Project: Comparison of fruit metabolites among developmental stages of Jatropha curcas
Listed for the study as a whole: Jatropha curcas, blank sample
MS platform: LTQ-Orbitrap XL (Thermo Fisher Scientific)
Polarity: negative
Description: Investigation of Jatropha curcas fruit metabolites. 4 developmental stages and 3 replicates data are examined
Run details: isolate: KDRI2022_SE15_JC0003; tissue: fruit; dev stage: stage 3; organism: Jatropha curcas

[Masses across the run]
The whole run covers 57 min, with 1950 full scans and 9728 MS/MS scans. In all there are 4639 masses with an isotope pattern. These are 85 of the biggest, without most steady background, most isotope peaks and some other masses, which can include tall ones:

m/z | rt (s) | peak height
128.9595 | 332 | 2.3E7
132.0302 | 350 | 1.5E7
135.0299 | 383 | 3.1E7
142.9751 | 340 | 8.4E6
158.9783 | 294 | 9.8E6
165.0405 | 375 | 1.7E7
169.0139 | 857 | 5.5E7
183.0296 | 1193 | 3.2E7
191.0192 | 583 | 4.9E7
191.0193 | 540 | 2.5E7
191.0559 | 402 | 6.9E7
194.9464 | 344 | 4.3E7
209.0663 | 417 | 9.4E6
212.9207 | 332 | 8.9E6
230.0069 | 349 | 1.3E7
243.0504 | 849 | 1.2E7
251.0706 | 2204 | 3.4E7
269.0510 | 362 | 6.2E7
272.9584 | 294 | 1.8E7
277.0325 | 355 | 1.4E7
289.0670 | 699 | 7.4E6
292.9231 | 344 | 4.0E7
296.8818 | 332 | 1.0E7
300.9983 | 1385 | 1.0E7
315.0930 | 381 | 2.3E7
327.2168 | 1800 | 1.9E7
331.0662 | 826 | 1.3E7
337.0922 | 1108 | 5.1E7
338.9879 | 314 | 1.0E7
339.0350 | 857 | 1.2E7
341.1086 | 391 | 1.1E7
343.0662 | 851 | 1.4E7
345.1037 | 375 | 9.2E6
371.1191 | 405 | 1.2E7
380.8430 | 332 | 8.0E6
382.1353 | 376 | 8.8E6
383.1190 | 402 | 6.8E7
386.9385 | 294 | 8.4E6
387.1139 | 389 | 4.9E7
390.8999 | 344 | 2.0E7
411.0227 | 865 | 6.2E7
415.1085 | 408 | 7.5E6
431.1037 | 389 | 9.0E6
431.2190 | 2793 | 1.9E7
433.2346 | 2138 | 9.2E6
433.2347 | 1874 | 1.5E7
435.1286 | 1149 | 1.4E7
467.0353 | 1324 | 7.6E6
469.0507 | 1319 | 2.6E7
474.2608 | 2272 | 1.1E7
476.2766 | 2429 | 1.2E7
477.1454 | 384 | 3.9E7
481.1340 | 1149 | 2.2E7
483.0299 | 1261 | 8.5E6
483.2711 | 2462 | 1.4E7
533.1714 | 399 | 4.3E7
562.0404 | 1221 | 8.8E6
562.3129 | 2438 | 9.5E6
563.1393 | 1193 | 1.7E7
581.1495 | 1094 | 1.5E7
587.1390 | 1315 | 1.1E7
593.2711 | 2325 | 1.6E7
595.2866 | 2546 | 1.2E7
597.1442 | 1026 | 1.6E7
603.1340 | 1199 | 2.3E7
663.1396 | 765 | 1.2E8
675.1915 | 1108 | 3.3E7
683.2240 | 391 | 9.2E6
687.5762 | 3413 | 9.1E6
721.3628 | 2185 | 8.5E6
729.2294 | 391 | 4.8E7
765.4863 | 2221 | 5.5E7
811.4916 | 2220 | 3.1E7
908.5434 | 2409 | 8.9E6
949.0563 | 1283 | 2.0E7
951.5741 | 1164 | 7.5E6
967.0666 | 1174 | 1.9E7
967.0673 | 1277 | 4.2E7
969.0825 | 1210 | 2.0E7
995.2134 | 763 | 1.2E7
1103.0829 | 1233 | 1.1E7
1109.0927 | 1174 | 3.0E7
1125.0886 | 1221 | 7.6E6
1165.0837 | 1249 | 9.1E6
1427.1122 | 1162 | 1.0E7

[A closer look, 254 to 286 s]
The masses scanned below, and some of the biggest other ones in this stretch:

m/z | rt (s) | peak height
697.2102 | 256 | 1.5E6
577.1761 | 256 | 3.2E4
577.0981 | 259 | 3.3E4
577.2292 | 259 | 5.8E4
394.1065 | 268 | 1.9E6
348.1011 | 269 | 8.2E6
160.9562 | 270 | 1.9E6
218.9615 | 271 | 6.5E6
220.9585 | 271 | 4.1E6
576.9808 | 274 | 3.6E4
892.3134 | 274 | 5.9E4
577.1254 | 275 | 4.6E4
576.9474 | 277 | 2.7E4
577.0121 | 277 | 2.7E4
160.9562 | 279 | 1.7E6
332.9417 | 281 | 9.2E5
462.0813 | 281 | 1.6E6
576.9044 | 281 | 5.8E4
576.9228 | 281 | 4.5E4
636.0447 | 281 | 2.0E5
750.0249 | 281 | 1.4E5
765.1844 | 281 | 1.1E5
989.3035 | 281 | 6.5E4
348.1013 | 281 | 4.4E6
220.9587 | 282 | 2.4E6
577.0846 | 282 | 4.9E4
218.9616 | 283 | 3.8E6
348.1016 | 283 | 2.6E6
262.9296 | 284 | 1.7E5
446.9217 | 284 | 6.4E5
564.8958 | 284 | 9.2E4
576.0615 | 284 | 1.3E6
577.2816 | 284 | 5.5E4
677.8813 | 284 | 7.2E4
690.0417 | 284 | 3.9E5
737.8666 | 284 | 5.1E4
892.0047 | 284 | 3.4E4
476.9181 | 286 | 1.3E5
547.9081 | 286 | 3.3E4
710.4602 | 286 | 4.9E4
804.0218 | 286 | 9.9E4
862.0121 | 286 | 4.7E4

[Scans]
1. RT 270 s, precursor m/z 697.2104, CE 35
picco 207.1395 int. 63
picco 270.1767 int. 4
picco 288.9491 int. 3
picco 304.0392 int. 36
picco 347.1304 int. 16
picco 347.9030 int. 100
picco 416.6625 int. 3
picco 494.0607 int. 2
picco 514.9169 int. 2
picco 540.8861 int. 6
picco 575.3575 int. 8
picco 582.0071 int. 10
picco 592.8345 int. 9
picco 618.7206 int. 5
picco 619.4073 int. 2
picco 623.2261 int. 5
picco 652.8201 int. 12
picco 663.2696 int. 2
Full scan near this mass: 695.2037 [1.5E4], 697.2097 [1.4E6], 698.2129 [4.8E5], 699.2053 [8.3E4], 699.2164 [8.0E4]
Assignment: Tentative composition C32H37N6O8S2-. Another ion of the same compound would help confirm this.
Annotated peaks:
623.2261 C30H35N6O7S- loss of C2H2OS

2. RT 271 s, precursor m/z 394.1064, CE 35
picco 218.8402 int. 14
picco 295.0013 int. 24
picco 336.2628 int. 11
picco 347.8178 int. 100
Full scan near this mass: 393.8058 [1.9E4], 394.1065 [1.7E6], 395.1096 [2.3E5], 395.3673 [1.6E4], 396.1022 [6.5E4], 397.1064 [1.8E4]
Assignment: Tentative composition C17H20N3O6S-. Another ion of the same compound would help confirm this. Some main peaks are unassigned, so the spectrum may be mixed.

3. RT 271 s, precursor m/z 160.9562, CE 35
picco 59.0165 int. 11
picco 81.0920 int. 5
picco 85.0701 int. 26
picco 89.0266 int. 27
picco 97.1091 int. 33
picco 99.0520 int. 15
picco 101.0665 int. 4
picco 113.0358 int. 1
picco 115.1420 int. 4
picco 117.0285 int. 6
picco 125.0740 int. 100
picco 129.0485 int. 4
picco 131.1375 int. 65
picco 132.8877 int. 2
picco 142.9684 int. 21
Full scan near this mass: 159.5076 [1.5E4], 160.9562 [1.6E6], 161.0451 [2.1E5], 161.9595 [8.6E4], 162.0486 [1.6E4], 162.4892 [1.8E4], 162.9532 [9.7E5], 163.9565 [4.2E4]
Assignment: Tentative composition C6H3Cl2O-. Possibly formed in the source. Some main peaks are unassigned, so the spectrum may be mixed.

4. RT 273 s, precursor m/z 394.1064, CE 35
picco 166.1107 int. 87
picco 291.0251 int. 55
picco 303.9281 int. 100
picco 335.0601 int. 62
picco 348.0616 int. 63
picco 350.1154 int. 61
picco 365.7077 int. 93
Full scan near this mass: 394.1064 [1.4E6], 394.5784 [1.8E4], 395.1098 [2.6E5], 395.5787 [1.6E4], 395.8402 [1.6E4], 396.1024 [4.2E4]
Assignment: Tentative composition C17H20N3O6S-. Another ion of the same compound would help confirm this.
Annotated peaks:
350.1154 C16H20N3O4S- loss of CO2
335.0601 C16H15O6S- loss of CH5N3

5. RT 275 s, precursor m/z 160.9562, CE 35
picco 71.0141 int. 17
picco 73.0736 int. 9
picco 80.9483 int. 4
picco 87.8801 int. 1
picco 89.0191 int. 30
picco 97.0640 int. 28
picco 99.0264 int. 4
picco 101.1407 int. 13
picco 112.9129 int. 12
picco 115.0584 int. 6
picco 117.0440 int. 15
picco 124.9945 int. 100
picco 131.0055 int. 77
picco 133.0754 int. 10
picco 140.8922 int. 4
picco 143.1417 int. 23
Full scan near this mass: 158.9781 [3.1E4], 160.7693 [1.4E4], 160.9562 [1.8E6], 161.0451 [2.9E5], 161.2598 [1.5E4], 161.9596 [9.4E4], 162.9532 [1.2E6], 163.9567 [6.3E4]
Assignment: Tentative composition C6H3Cl2O-. Possibly formed in the source. Some main peaks are unassigned, so the spectrum may be mixed.

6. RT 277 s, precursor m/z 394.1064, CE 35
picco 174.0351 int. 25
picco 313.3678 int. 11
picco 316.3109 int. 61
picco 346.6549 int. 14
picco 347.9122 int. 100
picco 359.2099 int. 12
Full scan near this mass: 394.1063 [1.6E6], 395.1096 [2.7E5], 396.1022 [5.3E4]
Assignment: Tentative composition C17H20N3O6S-. Another ion of the same compound would help confirm this. Some main peaks are unassigned, so the spectrum may be mixed.

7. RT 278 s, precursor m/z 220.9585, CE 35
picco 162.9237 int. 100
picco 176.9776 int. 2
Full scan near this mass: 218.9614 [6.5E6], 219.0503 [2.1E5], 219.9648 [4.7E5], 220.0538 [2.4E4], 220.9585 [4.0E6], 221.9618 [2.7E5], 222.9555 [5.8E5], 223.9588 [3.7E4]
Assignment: Tentative composition C8H5Cl2O3-. The selected precursor is its M+2 isotope peak.

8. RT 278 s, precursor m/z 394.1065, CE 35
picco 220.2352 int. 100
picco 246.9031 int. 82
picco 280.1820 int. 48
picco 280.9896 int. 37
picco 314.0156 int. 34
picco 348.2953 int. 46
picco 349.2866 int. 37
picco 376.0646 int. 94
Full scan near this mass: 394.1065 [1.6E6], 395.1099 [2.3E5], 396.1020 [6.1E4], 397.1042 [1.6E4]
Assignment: Tentative composition C17H20N3O6S-. Another ion of the same compound would help confirm this. Some main peaks are unassigned, so the spectrum may be mixed.

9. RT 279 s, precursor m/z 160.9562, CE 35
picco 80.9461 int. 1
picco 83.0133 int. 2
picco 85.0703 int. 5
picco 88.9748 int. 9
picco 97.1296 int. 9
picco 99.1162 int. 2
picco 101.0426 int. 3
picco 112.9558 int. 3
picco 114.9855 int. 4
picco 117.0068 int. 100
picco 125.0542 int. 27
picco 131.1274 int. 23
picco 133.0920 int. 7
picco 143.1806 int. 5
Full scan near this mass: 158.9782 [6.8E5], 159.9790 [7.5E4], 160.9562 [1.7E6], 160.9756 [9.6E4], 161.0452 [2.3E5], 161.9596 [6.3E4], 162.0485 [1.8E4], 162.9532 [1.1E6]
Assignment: Tentative composition C6H3Cl2O-. Possibly formed in the source. Some main peaks are unassigned, so the spectrum may be mixed.

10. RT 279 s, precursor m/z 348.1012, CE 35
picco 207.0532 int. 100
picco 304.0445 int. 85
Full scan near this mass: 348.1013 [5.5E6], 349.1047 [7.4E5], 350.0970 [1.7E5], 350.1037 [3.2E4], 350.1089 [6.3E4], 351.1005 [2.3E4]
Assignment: Tentatively Ampicillin, CC1(C)SC2C(NC(=O)C(N)c3ccccc3)C(=O)N2C1C(=O)O or a related isomer (C16H19N3O4S, [M-H]-). This scan alone may not settle the call.

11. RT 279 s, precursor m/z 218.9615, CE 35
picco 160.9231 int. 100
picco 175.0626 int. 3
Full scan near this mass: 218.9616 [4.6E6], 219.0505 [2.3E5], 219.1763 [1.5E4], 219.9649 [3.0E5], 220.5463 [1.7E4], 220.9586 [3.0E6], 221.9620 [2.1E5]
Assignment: Tentative composition C8H5Cl2O3-. This scan alone may not settle the call. Some main peaks are unassigned, so the spectrum may be mixed.

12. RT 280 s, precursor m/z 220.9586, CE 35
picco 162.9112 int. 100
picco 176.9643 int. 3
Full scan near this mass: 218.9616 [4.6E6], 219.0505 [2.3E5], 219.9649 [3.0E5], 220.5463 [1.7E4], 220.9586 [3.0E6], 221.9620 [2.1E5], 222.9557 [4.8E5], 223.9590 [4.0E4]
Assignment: Tentative composition C8H5Cl2O3-. The selected precursor is its M+2 isotope peak.

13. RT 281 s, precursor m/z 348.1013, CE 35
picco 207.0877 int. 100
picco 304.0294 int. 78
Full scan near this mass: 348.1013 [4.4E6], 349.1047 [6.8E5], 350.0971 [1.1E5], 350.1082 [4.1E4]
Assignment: Tentative composition C16H18N3O4S-. This scan alone may not settle the call. Some main peaks are unassigned, so the spectrum may be mixed.

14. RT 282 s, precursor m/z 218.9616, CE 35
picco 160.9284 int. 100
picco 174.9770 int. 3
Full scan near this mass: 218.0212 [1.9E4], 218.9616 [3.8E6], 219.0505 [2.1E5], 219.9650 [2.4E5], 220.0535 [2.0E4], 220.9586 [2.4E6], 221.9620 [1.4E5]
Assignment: Ion formula C8H5Cl2O3-; adduct and structure open. This scan alone may not settle the call. Some main peaks are unassigned, so the spectrum may be mixed.

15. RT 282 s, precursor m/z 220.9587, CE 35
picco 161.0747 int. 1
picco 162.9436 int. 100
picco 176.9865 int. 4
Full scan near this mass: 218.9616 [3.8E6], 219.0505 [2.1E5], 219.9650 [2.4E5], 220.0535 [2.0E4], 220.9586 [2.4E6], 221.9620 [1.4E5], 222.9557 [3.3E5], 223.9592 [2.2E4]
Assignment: Ion formula C8H5Cl2O3-; adduct and structure open. The selected precursor is its M+2 isotope peak.

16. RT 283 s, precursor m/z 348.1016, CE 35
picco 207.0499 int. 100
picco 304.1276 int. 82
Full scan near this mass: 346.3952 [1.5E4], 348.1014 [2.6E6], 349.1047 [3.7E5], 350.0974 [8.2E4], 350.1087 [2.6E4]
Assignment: Likely Ampicillin, CC1(C)SC2C(NC(=O)C(N)c3ccccc3)C(=O)N2C1C(=O)O or a close isomer (C16H19N3O4S, [M-H]-). This scan alone may not settle the call.
Possible structures for C16H19N3O4S [M-H]- (probability):
Ampicillin, CC1(C)SC2C(NC(=O)C(N)c3ccccc3)C(=O)N2C1C(=O)O, p=0.16
something else, p=0.84
Annotated peaks:
304.1276 C15H18N3O4- loss of CS
207.0499 C11H11O2S-

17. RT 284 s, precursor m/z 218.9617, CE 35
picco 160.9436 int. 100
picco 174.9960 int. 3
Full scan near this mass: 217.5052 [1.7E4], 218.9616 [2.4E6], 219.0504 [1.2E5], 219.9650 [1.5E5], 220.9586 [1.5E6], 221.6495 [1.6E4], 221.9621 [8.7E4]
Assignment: Tentative composition C8H5Cl2O3-. This scan alone may not settle the call. Some main peaks are unassigned, so the spectrum may be mixed.

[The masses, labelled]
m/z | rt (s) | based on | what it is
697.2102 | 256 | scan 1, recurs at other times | tentatively C32H37N6O8S2- (perhaps background, or a peak's tail)
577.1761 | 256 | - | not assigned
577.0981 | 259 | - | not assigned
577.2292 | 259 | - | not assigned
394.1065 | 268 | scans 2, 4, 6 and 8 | tentatively C17H20N3O6S- (the spectrum may be mixed)
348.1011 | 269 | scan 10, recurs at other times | tentatively Ampicillin or an isomer, C16H19N3O4S [M-H]- (perhaps background, or a peak's tail)
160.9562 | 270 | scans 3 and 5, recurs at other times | tentatively C6H3Cl2O- (the spectrum may be mixed) (perhaps background, or a peak's tail)
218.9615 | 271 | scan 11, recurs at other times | tentatively C8H5Cl2O3- (the spectrum may be mixed) (perhaps background, or a peak's tail)
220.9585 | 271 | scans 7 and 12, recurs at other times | perhaps an isotope peak of C8H5Cl2O3- (perhaps background, or a peak's tail)
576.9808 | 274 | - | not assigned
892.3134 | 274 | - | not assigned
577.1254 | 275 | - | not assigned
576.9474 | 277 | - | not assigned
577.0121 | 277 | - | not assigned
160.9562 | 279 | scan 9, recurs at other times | tentatively C6H3Cl2O- (the spectrum may be mixed) (perhaps background, or a peak's tail)
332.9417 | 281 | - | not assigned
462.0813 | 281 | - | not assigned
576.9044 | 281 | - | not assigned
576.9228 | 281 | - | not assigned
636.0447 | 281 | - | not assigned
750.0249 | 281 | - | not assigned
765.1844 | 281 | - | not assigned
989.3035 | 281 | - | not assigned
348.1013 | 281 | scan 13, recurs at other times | tentatively C16H18N3O4S- (the spectrum may be mixed) (perhaps background, or a peak's tail)
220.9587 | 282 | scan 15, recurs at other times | perhaps an isotope peak of C8H5Cl2O3- (perhaps background, or a peak's tail)
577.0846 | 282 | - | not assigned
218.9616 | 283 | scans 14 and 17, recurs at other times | probably C8H5Cl2O3- (the spectrum may be mixed) (perhaps background, or a peak's tail)
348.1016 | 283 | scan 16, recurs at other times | likely Ampicillin or an isomer, C16H19N3O4S [M-H]- (perhaps background, or a peak's tail)
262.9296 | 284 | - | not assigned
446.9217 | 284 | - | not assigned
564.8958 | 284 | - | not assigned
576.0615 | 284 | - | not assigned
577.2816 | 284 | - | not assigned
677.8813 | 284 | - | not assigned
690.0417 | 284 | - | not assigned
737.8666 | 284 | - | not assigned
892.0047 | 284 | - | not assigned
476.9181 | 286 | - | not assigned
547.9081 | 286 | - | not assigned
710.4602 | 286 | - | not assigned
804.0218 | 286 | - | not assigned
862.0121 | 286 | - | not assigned